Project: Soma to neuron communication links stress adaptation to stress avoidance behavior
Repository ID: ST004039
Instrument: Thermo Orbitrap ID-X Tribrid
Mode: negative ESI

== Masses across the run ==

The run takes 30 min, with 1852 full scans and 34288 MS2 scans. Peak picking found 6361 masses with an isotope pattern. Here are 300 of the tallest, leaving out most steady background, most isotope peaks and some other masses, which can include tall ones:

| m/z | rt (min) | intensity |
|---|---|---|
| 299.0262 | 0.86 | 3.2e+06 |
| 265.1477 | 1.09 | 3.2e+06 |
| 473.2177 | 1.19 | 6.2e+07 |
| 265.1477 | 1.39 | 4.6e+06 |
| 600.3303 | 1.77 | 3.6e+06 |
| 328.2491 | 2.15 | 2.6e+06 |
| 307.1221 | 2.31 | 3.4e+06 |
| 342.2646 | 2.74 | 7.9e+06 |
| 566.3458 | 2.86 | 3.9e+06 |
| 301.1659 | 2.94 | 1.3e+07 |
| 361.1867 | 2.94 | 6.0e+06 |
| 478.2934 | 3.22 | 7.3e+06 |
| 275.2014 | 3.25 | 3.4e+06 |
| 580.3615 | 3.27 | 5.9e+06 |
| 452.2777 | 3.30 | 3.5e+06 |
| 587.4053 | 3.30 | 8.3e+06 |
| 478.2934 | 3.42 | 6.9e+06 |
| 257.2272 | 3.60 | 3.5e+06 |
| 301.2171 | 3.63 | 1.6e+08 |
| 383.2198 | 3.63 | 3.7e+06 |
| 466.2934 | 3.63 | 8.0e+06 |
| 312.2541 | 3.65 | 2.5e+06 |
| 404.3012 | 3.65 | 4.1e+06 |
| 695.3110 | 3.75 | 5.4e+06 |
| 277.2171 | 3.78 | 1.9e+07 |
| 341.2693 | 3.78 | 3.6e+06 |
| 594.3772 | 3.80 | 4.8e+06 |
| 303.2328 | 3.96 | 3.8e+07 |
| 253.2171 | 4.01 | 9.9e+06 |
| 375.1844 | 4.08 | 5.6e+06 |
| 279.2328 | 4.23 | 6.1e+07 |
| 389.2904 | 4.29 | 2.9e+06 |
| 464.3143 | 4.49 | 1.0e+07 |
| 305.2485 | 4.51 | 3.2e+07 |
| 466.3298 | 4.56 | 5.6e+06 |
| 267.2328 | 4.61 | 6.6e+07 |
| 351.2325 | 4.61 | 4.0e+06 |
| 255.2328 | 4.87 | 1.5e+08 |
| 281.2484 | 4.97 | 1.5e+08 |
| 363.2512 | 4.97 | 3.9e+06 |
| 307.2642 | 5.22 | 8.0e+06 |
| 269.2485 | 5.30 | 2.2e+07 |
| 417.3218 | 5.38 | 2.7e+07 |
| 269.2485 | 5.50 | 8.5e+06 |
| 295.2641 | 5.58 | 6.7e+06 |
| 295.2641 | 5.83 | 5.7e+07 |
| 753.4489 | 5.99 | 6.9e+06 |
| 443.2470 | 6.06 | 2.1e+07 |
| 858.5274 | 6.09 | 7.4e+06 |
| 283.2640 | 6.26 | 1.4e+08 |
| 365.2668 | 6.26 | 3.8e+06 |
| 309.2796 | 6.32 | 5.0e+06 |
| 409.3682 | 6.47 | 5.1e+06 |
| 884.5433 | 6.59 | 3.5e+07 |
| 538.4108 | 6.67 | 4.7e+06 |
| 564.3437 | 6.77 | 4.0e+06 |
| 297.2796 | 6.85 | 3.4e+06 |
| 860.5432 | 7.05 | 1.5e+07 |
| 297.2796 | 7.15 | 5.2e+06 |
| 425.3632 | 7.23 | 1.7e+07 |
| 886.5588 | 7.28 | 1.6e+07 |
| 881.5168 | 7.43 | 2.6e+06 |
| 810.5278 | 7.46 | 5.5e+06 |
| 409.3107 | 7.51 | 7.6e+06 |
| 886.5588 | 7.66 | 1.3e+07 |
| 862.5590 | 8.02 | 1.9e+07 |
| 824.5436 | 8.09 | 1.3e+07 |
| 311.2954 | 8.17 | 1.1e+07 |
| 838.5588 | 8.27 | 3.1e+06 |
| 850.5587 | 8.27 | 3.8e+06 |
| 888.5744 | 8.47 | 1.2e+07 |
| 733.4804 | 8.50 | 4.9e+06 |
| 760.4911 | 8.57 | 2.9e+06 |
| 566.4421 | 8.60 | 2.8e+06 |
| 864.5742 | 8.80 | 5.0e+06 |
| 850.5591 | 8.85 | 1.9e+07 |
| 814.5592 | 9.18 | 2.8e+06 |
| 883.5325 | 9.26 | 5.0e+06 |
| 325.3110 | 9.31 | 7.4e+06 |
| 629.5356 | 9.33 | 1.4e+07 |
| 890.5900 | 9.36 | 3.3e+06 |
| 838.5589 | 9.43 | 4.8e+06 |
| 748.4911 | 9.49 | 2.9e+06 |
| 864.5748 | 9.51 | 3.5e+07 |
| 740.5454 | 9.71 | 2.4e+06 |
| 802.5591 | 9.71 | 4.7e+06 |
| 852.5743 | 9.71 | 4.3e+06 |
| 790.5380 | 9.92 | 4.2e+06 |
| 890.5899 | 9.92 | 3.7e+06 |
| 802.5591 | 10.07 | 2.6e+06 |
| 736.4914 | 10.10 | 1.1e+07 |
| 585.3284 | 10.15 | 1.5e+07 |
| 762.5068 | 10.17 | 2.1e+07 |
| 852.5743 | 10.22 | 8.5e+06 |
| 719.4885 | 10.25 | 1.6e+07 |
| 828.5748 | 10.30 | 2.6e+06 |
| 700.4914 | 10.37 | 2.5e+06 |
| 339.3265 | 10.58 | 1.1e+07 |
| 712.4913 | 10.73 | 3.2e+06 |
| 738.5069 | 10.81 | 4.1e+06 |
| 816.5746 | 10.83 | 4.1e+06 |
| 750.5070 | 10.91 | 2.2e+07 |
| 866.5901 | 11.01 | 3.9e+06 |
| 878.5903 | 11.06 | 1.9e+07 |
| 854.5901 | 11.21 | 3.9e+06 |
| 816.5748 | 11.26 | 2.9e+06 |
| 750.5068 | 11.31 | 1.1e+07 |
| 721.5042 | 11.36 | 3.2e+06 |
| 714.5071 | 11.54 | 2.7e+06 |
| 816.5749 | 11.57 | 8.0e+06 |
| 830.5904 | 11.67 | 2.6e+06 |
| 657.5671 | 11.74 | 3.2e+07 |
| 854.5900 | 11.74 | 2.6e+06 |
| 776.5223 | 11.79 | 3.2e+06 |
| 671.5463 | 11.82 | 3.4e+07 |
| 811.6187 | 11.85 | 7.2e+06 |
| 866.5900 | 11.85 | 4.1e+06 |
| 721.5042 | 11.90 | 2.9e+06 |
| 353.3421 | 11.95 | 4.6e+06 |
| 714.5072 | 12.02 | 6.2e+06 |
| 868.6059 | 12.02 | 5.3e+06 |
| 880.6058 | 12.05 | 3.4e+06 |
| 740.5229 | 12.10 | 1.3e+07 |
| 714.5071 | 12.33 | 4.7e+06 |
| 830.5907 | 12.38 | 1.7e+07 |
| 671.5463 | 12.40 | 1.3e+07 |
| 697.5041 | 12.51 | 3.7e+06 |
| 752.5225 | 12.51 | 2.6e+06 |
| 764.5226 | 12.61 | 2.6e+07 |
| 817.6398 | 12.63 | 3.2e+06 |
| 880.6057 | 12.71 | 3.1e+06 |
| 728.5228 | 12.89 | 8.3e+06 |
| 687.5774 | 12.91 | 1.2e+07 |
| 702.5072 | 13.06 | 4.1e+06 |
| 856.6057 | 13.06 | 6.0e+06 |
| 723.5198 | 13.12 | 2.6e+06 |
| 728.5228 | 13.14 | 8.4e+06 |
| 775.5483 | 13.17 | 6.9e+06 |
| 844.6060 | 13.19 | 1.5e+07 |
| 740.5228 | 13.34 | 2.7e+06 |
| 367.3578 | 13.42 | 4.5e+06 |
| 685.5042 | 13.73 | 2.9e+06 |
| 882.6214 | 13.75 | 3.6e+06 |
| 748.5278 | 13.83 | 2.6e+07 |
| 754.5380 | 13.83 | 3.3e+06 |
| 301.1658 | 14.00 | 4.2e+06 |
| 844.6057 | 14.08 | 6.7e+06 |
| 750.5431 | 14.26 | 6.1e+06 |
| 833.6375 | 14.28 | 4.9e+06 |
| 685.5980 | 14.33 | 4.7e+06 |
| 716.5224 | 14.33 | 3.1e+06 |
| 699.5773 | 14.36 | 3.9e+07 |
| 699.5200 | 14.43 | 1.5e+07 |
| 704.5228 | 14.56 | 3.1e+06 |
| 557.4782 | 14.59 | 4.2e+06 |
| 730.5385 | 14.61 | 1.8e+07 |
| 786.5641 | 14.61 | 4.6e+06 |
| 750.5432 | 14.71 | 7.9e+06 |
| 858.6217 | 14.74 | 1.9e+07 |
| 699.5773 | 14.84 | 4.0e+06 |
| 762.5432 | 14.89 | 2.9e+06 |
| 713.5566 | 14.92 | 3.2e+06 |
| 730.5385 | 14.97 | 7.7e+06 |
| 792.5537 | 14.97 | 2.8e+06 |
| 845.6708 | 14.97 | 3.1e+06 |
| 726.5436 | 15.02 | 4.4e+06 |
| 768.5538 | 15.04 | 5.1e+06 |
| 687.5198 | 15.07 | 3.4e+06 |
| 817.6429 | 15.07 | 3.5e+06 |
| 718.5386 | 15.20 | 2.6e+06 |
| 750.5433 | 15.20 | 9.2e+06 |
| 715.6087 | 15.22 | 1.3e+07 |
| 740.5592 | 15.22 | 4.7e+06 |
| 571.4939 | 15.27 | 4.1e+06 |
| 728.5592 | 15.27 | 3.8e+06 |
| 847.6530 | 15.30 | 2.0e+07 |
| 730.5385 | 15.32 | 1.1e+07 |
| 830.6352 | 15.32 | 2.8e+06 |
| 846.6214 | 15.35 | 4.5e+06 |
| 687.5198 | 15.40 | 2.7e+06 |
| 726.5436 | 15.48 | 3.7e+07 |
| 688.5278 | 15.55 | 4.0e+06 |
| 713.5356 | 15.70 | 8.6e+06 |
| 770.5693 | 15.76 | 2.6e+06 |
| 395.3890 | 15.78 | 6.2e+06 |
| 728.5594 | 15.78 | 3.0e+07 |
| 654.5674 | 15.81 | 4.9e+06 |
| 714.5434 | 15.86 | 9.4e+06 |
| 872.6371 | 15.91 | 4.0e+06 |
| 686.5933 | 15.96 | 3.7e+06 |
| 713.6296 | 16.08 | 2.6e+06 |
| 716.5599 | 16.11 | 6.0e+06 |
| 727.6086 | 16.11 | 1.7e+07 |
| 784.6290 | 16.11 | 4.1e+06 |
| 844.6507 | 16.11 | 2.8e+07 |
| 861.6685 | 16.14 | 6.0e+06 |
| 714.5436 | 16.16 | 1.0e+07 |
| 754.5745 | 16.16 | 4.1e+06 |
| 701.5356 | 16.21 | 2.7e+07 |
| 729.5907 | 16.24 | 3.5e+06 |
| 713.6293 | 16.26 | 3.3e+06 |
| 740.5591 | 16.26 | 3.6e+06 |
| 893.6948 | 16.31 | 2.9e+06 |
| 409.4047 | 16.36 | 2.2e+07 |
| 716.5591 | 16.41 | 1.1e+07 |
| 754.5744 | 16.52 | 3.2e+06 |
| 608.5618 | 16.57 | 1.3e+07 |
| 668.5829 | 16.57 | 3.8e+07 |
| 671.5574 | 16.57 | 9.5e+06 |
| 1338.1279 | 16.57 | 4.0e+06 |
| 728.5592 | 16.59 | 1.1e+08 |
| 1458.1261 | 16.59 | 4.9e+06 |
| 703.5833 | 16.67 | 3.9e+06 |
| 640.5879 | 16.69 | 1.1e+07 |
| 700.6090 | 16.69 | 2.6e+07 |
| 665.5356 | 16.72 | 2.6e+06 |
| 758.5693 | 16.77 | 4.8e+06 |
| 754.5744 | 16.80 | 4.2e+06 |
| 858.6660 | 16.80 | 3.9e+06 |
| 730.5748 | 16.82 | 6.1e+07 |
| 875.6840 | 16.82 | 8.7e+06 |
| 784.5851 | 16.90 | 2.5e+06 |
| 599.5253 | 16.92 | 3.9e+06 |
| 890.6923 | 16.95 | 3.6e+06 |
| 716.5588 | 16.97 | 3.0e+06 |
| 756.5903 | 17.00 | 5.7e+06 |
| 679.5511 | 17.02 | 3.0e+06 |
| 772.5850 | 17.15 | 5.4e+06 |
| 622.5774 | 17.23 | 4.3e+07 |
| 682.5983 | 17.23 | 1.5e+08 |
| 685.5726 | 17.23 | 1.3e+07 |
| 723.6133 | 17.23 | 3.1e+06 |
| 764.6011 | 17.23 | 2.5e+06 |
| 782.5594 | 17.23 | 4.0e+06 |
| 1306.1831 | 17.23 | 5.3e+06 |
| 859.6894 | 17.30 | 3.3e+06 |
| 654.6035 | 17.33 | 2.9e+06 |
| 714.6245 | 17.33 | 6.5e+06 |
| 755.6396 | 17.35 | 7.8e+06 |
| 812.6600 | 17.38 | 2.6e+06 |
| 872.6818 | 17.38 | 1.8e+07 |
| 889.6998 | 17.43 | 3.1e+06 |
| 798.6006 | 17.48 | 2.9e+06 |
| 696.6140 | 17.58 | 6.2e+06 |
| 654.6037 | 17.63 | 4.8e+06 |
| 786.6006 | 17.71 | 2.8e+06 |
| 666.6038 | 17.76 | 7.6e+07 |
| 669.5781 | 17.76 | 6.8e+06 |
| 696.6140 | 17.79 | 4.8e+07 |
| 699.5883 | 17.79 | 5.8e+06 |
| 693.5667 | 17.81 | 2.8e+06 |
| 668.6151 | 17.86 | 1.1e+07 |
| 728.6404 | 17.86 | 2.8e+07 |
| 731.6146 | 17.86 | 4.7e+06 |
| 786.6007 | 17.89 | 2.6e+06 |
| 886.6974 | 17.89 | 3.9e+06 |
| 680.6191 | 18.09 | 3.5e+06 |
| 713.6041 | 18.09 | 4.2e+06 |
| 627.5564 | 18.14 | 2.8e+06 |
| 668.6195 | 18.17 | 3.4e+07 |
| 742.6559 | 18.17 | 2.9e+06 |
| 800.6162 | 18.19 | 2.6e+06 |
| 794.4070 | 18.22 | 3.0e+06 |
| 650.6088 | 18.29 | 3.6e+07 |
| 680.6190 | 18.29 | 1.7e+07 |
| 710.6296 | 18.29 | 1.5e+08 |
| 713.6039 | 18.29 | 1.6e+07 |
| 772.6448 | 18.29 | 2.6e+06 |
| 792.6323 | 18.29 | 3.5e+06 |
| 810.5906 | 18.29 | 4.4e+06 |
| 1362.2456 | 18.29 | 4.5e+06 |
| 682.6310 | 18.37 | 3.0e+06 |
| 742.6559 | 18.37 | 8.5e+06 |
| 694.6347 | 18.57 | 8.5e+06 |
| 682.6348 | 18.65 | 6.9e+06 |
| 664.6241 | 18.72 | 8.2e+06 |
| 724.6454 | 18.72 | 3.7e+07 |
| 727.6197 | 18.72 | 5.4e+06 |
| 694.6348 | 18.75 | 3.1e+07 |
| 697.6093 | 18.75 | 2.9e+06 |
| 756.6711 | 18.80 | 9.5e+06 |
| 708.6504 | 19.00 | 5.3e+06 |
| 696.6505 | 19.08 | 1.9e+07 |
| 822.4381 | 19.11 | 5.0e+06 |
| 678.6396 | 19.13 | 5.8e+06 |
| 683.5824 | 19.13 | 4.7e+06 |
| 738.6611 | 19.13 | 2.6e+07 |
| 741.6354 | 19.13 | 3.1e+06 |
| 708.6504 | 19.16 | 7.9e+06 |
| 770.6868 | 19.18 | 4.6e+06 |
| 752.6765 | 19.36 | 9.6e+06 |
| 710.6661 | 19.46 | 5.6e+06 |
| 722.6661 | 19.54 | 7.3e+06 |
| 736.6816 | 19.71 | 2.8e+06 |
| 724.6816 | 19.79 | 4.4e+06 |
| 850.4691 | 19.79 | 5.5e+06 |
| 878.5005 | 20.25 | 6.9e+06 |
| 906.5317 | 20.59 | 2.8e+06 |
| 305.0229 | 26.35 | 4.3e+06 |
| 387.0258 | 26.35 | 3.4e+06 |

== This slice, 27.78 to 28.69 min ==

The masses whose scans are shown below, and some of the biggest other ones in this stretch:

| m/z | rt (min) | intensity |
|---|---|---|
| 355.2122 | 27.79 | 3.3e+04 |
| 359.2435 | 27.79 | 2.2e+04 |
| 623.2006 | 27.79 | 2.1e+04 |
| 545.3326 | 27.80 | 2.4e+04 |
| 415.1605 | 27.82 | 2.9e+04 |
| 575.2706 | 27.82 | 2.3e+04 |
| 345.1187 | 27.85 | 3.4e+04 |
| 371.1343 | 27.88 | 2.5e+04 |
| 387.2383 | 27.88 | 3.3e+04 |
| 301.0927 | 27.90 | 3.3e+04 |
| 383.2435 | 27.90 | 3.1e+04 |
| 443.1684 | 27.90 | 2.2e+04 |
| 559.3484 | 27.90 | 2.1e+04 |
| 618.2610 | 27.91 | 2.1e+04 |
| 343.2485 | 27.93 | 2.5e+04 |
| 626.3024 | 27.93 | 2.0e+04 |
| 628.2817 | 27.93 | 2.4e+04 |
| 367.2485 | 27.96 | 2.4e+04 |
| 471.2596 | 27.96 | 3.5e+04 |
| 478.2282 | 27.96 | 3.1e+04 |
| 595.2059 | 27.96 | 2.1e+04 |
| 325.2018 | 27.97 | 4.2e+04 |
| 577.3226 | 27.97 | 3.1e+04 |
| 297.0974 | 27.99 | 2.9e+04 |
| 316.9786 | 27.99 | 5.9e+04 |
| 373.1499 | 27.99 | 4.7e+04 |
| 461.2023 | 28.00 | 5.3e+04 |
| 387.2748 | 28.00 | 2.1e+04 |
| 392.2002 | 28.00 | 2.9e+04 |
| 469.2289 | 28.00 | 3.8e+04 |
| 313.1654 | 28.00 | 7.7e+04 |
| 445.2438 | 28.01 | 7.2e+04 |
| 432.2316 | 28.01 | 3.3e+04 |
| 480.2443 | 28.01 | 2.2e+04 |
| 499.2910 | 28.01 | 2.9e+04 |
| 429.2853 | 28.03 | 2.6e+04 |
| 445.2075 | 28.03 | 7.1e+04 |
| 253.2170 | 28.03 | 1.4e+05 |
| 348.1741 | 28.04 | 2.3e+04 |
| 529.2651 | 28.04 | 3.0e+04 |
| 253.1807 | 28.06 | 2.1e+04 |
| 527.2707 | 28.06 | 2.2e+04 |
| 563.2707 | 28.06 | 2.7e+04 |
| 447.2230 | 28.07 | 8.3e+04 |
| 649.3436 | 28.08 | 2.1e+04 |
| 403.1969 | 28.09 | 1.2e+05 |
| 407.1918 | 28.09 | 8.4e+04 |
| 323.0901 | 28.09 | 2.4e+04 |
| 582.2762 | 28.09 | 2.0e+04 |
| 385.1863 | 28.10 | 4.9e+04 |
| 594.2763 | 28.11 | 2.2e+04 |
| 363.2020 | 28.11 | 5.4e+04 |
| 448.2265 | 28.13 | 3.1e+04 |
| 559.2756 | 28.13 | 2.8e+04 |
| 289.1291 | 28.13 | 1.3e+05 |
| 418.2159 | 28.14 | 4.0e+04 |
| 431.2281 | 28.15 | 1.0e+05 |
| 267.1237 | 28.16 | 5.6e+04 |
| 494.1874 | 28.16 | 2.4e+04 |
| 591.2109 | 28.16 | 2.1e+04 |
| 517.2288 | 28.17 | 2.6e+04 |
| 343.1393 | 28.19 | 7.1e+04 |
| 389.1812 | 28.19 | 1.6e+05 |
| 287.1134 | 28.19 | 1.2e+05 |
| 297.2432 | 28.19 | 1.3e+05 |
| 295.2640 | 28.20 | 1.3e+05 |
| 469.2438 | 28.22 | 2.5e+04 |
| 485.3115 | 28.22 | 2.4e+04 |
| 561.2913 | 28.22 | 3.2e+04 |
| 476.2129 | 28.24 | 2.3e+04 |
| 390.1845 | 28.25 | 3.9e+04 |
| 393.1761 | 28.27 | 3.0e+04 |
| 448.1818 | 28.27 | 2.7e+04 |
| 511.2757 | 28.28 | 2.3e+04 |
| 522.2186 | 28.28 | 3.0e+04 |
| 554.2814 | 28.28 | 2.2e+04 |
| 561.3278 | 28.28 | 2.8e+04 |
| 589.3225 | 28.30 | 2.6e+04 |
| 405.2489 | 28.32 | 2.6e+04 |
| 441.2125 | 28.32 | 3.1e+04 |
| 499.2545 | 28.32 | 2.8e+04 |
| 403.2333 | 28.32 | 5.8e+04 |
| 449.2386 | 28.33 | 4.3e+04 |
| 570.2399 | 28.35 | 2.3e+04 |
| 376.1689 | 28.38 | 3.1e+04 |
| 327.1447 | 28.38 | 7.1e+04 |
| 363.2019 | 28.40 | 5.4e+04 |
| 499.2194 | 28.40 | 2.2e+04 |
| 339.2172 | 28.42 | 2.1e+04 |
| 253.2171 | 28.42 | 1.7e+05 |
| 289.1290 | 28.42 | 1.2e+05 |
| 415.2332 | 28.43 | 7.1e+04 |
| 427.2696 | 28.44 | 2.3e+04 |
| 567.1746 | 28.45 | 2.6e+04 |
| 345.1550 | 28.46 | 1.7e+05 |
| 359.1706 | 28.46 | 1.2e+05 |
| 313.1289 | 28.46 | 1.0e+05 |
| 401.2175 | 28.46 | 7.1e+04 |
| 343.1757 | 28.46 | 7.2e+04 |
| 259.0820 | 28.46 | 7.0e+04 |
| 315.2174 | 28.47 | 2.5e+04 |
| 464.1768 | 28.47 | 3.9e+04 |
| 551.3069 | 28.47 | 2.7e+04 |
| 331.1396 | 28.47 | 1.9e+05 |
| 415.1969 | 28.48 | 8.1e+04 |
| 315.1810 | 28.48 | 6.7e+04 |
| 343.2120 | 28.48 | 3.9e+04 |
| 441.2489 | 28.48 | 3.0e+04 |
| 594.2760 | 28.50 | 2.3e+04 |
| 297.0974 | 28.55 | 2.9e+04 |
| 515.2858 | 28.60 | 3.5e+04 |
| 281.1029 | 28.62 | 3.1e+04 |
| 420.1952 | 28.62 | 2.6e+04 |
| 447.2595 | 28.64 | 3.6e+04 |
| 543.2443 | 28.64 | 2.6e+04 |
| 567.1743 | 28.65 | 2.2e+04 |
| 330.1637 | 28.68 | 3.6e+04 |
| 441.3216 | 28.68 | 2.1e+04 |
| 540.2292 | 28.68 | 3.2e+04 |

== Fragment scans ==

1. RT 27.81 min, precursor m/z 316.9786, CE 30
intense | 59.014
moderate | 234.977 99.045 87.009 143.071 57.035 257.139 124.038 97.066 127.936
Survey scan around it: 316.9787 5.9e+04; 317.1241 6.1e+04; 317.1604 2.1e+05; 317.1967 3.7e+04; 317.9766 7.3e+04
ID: Probably not a sample metabolite as such: salt cluster ion, C2H11O9Na6-. The spectrum may be mixed.

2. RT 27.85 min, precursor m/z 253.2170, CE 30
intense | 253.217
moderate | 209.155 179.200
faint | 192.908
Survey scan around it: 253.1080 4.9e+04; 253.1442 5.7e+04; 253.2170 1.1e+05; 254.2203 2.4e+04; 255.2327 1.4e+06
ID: Ion C16H29O2-, likely [M-H]- of C16H30O2; structure open. The spectrum may be mixed.
Peaks:
209.155: C13H21O2- (C3H8 lost)
253.217: C16H29O2- (precursor)

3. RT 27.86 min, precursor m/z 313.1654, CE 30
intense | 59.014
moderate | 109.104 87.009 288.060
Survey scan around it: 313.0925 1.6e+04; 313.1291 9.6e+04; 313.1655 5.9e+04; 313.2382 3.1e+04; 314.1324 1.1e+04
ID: Tentative composition C16H25O6-. The spectrum may be mixed.
Peaks:
59.014: C2H3O2-
87.009: C3H3O3-

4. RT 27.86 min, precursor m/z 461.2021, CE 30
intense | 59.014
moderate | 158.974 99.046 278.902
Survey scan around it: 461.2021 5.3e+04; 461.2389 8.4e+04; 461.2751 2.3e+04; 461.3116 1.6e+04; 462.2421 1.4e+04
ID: Tentative composition C21H33O11-. The spectrum may be mixed.
Peaks:
59.014: C2H3O2-
99.046: C5H7O2-

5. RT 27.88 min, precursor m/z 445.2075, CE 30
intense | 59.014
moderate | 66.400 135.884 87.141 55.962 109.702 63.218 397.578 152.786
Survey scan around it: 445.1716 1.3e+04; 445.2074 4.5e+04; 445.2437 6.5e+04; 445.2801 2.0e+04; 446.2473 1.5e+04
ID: Tentative composition C21H33O10-. A better scan would help confirm this. Much of the strong signal is not assigned to this ion. The spectrum may be mixed.

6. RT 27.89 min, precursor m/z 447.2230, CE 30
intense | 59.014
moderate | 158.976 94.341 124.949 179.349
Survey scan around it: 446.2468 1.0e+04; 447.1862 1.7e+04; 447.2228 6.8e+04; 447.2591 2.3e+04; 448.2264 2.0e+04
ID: Tentative composition C21H35O10-. Much of the strong signal is not assigned to this ion.

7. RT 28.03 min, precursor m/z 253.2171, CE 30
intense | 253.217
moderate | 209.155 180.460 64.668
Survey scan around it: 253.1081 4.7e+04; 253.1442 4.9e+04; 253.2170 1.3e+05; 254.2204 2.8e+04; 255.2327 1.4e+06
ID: Ion C16H29O2-, likely [M-H]- of C16H30O2; structure open. A better scan would help confirm this.
Peaks:
209.155: C13H21O2- (C3H8 lost)
253.217: C16H29O2- (precursor)

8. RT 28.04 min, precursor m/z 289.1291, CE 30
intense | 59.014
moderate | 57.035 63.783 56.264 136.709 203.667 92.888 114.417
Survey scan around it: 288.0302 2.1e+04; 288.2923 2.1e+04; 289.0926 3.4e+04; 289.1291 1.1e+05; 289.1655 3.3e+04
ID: Tentative composition C13H21O7-.
Peaks:
57.035: C3H5O-
59.014: C2H3O2-

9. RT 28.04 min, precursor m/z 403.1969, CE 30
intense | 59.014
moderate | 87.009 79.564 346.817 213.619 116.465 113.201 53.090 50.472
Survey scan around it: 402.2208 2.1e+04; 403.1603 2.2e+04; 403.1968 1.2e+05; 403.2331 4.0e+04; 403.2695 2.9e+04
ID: Tentative composition C19H31O9-. Much of the strong signal is not assigned to this ion.

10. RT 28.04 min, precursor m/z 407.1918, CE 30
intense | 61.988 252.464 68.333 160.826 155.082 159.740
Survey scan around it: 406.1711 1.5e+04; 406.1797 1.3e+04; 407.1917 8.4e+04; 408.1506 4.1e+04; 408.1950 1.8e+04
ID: Tentative composition C18H31O10-. A better scan would help confirm this. Much of the strong signal is not assigned to this ion.

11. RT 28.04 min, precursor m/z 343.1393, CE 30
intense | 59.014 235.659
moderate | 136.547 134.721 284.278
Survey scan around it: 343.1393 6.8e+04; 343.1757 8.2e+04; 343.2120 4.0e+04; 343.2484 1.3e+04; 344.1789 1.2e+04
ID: Composition C16H23O8-; not identified further. A better scan would help confirm this. Much of the strong signal is not assigned to this ion. The spectrum may be mixed.

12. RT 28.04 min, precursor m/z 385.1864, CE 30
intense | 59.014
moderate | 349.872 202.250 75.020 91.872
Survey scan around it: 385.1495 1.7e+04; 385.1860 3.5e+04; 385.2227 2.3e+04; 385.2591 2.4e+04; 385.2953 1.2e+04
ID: Tentative composition C19H29O8-. A better scan would help confirm this. Much of the strong signal is not assigned to this ion. The spectrum may be mixed.

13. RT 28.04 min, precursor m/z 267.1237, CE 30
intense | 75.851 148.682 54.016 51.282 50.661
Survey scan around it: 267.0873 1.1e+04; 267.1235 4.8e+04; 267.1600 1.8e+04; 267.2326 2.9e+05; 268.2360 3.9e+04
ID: Tentative composition C14H19O5-. This ion alone may not settle the call. The spectrum may be mixed.

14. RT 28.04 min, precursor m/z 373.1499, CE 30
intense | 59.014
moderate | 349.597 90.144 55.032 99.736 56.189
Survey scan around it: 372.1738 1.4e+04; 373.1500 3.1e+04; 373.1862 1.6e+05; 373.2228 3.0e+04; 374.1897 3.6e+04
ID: Tentative composition C17H25O9-. A better scan would help confirm this. The spectrum may be mixed.
Peaks:
59.014: C2H3O2-

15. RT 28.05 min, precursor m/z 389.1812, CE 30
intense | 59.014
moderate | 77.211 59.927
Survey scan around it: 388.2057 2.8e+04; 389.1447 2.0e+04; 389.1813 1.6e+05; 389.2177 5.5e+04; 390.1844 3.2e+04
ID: Composition C18H29O9-; not identified further.
Peaks:
59.014: C2H3O2-

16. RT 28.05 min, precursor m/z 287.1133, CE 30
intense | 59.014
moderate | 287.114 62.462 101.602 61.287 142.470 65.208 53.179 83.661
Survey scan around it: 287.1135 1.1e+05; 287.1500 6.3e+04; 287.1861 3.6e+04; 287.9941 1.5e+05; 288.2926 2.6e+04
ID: Composition C13H19O7-; not identified further. A better scan would help confirm this. Much of the strong signal is not assigned to this ion.

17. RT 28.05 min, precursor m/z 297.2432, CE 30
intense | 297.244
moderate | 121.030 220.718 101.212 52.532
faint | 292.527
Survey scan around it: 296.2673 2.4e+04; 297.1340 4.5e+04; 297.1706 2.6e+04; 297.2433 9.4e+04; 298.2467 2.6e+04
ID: Composition C18H33O3-; not identified further. A better scan would help confirm this. The spectrum may be mixed.

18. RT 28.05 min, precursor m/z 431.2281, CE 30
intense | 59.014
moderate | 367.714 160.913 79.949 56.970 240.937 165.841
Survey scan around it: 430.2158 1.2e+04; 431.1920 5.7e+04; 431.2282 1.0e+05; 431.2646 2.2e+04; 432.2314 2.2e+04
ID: Composition C21H35O9-; not identified further. A better scan would help confirm this. Much of the strong signal is not assigned to this ion.

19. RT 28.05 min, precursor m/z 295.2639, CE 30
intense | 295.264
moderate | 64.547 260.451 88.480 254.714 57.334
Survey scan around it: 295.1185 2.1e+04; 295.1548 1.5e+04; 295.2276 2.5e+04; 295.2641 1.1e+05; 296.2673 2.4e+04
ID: Tentative composition C19H35O2-. A better scan would help confirm this.

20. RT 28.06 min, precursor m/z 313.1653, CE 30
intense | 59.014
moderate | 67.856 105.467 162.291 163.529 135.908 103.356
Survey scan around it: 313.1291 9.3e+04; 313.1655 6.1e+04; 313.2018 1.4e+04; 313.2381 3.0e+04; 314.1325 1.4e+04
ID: Composition C16H25O6-; not identified further. A better scan would help confirm this. Much of the strong signal is not assigned to this ion. The spectrum may be mixed.

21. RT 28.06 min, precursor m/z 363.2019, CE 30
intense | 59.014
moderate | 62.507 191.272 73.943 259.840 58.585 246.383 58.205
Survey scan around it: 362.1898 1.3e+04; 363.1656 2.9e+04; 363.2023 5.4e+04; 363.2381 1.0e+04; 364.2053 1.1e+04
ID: Tentative composition C17H31O8-. Much of the strong signal is not assigned to this ion.

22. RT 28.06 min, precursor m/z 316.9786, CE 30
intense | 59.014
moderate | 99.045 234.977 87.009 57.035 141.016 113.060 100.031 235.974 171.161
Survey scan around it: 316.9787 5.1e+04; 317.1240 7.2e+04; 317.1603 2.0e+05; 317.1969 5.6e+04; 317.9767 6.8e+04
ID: Probably not a sample metabolite as such: salt cluster ion, C2H11O9Na6-. The spectrum may be mixed.

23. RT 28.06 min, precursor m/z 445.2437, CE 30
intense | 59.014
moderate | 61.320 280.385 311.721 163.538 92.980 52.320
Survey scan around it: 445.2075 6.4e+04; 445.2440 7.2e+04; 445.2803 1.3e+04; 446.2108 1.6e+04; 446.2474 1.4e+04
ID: Tentative composition C22H37O9-. A better scan would help confirm this. Much of the strong signal is not assigned to this ion. The spectrum may be mixed.

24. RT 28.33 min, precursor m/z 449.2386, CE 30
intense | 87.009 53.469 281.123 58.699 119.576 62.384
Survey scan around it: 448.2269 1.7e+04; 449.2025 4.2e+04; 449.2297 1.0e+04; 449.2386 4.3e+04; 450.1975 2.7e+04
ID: Tentative composition C21H37O10-. This ion alone may not settle the call. Much of the strong signal is not assigned to this ion. The spectrum may be mixed.

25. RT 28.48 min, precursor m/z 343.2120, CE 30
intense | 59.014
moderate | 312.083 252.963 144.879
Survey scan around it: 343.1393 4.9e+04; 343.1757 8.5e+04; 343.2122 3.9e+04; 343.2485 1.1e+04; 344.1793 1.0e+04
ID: Composition C18H31O6-; not identified further.
Peaks:
59.014: C2H3O2-

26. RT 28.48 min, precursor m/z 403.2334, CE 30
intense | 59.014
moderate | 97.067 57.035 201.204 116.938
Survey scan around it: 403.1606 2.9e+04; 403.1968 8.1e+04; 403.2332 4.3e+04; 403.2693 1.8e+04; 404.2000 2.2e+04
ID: Composition C20H35O8-; not identified further.
Peaks:
57.035: C3H5O-
59.014: C2H3O2-
97.067: C6H9O-

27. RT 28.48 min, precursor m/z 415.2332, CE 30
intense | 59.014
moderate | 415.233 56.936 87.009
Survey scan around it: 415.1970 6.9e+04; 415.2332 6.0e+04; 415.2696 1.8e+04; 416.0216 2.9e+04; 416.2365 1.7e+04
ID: Composition C21H35O8-; not identified further.
Peaks:
59.014: C2H3O2-
87.009: C3H3O3-
415.233: C21H35O8- (precursor)

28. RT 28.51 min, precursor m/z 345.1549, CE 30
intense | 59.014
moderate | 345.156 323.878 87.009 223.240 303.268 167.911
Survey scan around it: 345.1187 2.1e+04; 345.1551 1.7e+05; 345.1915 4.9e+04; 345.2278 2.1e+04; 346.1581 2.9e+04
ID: Tentative composition C16H25O8-.
Peaks:
59.014: C2H3O2-
87.009: C3H3O3-
345.156: C16H25O8- (precursor)

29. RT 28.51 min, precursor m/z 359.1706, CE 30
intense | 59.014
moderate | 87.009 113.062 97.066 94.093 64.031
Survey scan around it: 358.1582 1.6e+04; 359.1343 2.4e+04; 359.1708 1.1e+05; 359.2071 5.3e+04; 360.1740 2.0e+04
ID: Composition C17H27O8-; not identified further.
Peaks:
59.014: C2H3O2-
87.009: C3H3O3-
97.066: C6H9O-

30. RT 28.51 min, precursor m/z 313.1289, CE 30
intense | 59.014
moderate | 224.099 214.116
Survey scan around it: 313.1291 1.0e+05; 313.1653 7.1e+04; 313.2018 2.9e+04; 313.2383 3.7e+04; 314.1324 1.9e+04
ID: Composition C15H21O7-; not identified further. A better scan would help confirm this. The spectrum may be mixed.
Peaks:
59.014: C2H3O2-

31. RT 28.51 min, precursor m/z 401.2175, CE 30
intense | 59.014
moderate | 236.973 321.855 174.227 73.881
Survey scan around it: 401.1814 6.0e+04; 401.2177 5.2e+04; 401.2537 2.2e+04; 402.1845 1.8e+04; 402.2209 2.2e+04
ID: Tentative composition C20H33O8-. Much of the strong signal is not assigned to this ion. The spectrum may be mixed.

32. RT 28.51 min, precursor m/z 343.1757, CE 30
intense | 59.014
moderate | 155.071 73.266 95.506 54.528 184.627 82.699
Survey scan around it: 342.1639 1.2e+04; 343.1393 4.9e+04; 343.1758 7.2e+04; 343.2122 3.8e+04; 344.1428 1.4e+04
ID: Composition C17H27O7-; not identified further. A better scan would help confirm this. Much of the strong signal is not assigned to this ion. The spectrum may be mixed.

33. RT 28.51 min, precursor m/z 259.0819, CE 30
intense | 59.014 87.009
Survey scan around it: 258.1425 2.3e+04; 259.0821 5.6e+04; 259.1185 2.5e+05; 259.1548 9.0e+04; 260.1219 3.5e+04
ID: Composition C11H15O7-; not identified further.
Peaks:
59.014: C2H3O2-
87.009: C3H3O3-

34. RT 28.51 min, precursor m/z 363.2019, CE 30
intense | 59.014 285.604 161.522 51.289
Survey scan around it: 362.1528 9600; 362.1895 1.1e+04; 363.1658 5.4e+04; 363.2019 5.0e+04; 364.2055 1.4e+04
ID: Composition C17H31O8-; not identified further. A better scan would help confirm this. Much of the strong signal is not assigned to this ion. The spectrum may be mixed.

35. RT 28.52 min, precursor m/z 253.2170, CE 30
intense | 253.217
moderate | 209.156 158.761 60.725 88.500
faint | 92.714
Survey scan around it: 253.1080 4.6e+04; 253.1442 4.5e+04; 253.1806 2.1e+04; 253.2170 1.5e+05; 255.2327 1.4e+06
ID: Composition C16H29O2-; not identified further. A better scan would help confirm this.

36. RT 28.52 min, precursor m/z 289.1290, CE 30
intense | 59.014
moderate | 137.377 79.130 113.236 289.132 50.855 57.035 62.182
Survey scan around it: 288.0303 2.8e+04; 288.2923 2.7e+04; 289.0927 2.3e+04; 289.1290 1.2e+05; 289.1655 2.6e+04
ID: Tentative composition C13H21O7-.

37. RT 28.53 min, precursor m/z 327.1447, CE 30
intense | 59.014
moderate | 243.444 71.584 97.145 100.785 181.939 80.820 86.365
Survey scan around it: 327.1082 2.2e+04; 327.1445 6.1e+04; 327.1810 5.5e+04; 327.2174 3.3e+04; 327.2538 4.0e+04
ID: Tentative composition C16H23O7-. A better scan would help confirm this. Much of the strong signal is not assigned to this ion. The spectrum may be mixed.

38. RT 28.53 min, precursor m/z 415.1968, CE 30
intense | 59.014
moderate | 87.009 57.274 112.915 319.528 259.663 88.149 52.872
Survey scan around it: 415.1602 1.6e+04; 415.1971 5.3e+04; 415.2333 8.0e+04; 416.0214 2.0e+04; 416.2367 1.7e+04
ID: Tentative composition C20H31O9-. Much of the strong signal is not assigned to this ion. The spectrum may be mixed.

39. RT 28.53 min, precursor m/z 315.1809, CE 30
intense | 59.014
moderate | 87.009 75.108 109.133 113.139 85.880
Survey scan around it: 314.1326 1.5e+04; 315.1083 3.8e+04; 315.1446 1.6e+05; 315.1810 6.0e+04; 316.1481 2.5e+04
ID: Composition C16H27O6-; not identified further.
Peaks:
59.014: C2H3O2-
87.009: C3H3O3-

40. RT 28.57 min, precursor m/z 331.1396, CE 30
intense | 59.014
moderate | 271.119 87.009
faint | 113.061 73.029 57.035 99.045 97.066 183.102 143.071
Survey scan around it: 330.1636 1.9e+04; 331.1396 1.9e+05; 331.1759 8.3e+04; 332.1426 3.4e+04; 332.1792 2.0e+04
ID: Composition C15H23O8-; not identified further.
Peaks:
57.035: C3H5O-
59.014: C2H3O2-
73.029: C3H5O2-
87.009: C3H3O3-
113.061: C6H9O2-
271.119: C13H19O6- (C2H4O2 lost)

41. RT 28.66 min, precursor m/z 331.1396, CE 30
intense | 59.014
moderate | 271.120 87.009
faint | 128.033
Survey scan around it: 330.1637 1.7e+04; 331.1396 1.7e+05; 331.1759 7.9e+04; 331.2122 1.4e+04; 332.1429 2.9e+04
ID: Composition C15H23O8-; not identified further.
Peaks:
59.014: C2H3O2-
87.009: C3H3O3-

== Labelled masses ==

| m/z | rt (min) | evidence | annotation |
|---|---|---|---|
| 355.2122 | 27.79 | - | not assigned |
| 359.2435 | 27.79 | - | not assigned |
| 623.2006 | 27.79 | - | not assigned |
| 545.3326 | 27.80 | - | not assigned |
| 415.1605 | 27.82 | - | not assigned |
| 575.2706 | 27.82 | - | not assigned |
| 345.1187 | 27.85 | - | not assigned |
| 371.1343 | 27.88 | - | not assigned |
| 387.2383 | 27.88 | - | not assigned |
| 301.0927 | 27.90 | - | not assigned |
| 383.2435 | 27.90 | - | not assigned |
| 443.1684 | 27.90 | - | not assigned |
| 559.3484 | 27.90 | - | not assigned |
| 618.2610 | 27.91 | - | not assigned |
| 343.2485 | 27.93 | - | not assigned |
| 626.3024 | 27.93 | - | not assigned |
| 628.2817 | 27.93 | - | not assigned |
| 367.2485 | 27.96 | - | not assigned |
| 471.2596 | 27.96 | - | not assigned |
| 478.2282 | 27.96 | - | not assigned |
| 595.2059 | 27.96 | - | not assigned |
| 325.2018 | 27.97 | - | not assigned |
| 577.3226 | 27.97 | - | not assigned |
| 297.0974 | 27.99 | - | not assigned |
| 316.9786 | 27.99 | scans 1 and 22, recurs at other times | probably a salt cluster ion (perhaps background, or a peak's tail) |
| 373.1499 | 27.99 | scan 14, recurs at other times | tentatively C17H25O9- (the spectrum may be mixed) (perhaps background, or a peak's tail) |
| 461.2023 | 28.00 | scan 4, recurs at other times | tentatively C21H33O11- (the spectrum may be mixed) (perhaps background, or a peak's tail) |
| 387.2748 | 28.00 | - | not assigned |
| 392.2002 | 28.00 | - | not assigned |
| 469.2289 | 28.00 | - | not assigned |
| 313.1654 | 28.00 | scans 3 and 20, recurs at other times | tentatively C16H25O6- (the spectrum may be mixed) (perhaps background, or a peak's tail) |
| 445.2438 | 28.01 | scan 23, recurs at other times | tentatively C22H37O9- (the spectrum may be mixed) (perhaps background, or a peak's tail) |
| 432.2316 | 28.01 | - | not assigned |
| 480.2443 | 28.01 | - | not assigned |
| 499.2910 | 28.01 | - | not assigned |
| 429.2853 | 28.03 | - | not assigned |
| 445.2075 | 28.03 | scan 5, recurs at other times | tentatively C21H33O10- (the spectrum may be mixed) (perhaps background, or a peak's tail) |
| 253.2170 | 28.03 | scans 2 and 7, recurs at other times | probably C16H30O2 [M-H]- (the spectrum may be mixed) (perhaps background, or a peak's tail) |
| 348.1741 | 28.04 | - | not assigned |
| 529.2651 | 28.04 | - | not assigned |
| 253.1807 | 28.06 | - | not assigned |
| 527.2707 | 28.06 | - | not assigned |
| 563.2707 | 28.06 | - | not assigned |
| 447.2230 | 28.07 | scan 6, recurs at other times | tentatively C21H35O10- (the spectrum may be mixed) (perhaps background, or a peak's tail) |
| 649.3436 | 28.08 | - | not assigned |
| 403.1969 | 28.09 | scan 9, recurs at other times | tentatively C19H31O9- (the spectrum may be mixed) (perhaps background, or a peak's tail) |
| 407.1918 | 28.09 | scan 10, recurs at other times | tentatively C18H31O10- (the spectrum may be mixed) (perhaps background, or a peak's tail) |
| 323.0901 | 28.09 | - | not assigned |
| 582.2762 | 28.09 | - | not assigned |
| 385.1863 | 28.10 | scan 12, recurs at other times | tentatively C19H29O8- (the spectrum may be mixed) (perhaps background, or a peak's tail) |
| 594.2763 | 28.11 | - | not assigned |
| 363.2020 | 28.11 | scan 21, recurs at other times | tentatively C17H31O8- (the spectrum may be mixed) (perhaps background, or a peak's tail) |
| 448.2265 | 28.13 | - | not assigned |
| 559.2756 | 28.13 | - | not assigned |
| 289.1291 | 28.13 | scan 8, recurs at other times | tentatively C13H21O7- (perhaps background, or a peak's tail) |
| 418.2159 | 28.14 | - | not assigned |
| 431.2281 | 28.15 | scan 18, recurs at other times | probably C21H35O9- (the spectrum may be mixed) (perhaps background, or a peak's tail) |
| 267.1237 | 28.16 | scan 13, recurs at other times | tentatively C14H19O5- (the spectrum may be mixed) (perhaps background, or a peak's tail) |
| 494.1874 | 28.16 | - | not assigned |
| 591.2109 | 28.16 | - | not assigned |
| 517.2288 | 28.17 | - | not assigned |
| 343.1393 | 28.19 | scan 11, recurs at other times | probably C16H23O8- (the spectrum may be mixed) (perhaps background, or a peak's tail) |
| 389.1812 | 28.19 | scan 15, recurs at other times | C18H29O9- (perhaps background, or a peak's tail) |
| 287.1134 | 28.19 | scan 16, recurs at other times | probably C13H19O7- (the spectrum may be mixed) (perhaps background, or a peak's tail) |
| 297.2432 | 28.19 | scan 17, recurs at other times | probably C18H33O3- (the spectrum may be mixed) (perhaps background, or a peak's tail) |
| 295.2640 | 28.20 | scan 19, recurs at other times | tentatively C19H35O2- (perhaps background, or a peak's tail) |
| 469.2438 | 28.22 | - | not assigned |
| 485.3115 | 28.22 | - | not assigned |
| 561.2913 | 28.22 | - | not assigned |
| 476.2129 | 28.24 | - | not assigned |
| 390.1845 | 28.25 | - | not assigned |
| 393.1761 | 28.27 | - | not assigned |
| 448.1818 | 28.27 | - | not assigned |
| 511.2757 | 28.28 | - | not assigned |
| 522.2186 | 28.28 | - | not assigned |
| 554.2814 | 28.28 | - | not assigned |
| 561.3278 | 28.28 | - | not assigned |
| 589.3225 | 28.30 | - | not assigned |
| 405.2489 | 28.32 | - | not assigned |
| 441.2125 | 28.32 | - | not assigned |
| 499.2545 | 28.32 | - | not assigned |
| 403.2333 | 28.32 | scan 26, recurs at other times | C20H35O8- (perhaps background, or a peak's tail) |
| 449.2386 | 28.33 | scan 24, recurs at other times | tentatively C21H37O10- (the spectrum may be mixed) (perhaps background, or a peak's tail) |
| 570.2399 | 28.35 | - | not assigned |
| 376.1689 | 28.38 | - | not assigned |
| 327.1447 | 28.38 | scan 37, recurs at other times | tentatively C16H23O7- (the spectrum may be mixed) (perhaps background, or a peak's tail) |
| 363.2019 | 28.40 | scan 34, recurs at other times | probably C17H31O8- (the spectrum may be mixed) (perhaps background, or a peak's tail) |
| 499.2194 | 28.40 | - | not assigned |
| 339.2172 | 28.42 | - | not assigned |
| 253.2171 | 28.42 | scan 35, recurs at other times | probably C16H29O2- (perhaps background, or a peak's tail) |
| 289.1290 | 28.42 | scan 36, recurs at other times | tentatively C13H21O7- (perhaps background, or a peak's tail) |
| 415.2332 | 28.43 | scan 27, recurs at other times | C21H35O8- (perhaps background, or a peak's tail) |
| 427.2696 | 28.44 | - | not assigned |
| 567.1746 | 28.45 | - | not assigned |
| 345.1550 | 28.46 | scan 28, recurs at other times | tentatively C16H25O8- (perhaps background, or a peak's tail) |
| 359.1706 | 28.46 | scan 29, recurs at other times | C17H27O8- (perhaps background, or a peak's tail) |
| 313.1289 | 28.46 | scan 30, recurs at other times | probably C15H21O7- (the spectrum may be mixed) (perhaps background, or a peak's tail) |
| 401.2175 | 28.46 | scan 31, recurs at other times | tentatively C20H33O8- (the spectrum may be mixed) (perhaps background, or a peak's tail) |
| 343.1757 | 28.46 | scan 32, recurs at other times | probably C17H27O7- (the spectrum may be mixed) (perhaps background, or a peak's tail) |
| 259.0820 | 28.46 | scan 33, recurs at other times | C11H15O7- (perhaps background, or a peak's tail) |
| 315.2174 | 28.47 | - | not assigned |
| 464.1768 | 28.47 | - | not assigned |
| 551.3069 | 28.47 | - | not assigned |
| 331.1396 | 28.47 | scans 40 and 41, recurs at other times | C15H23O8- (perhaps background, or a peak's tail) |
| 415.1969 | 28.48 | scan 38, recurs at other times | tentatively C20H31O9- (the spectrum may be mixed) (perhaps background, or a peak's tail) |
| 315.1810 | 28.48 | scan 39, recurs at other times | C16H27O6- (perhaps background, or a peak's tail) |
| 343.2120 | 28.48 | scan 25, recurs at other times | C18H31O6- (perhaps background, or a peak's tail) |
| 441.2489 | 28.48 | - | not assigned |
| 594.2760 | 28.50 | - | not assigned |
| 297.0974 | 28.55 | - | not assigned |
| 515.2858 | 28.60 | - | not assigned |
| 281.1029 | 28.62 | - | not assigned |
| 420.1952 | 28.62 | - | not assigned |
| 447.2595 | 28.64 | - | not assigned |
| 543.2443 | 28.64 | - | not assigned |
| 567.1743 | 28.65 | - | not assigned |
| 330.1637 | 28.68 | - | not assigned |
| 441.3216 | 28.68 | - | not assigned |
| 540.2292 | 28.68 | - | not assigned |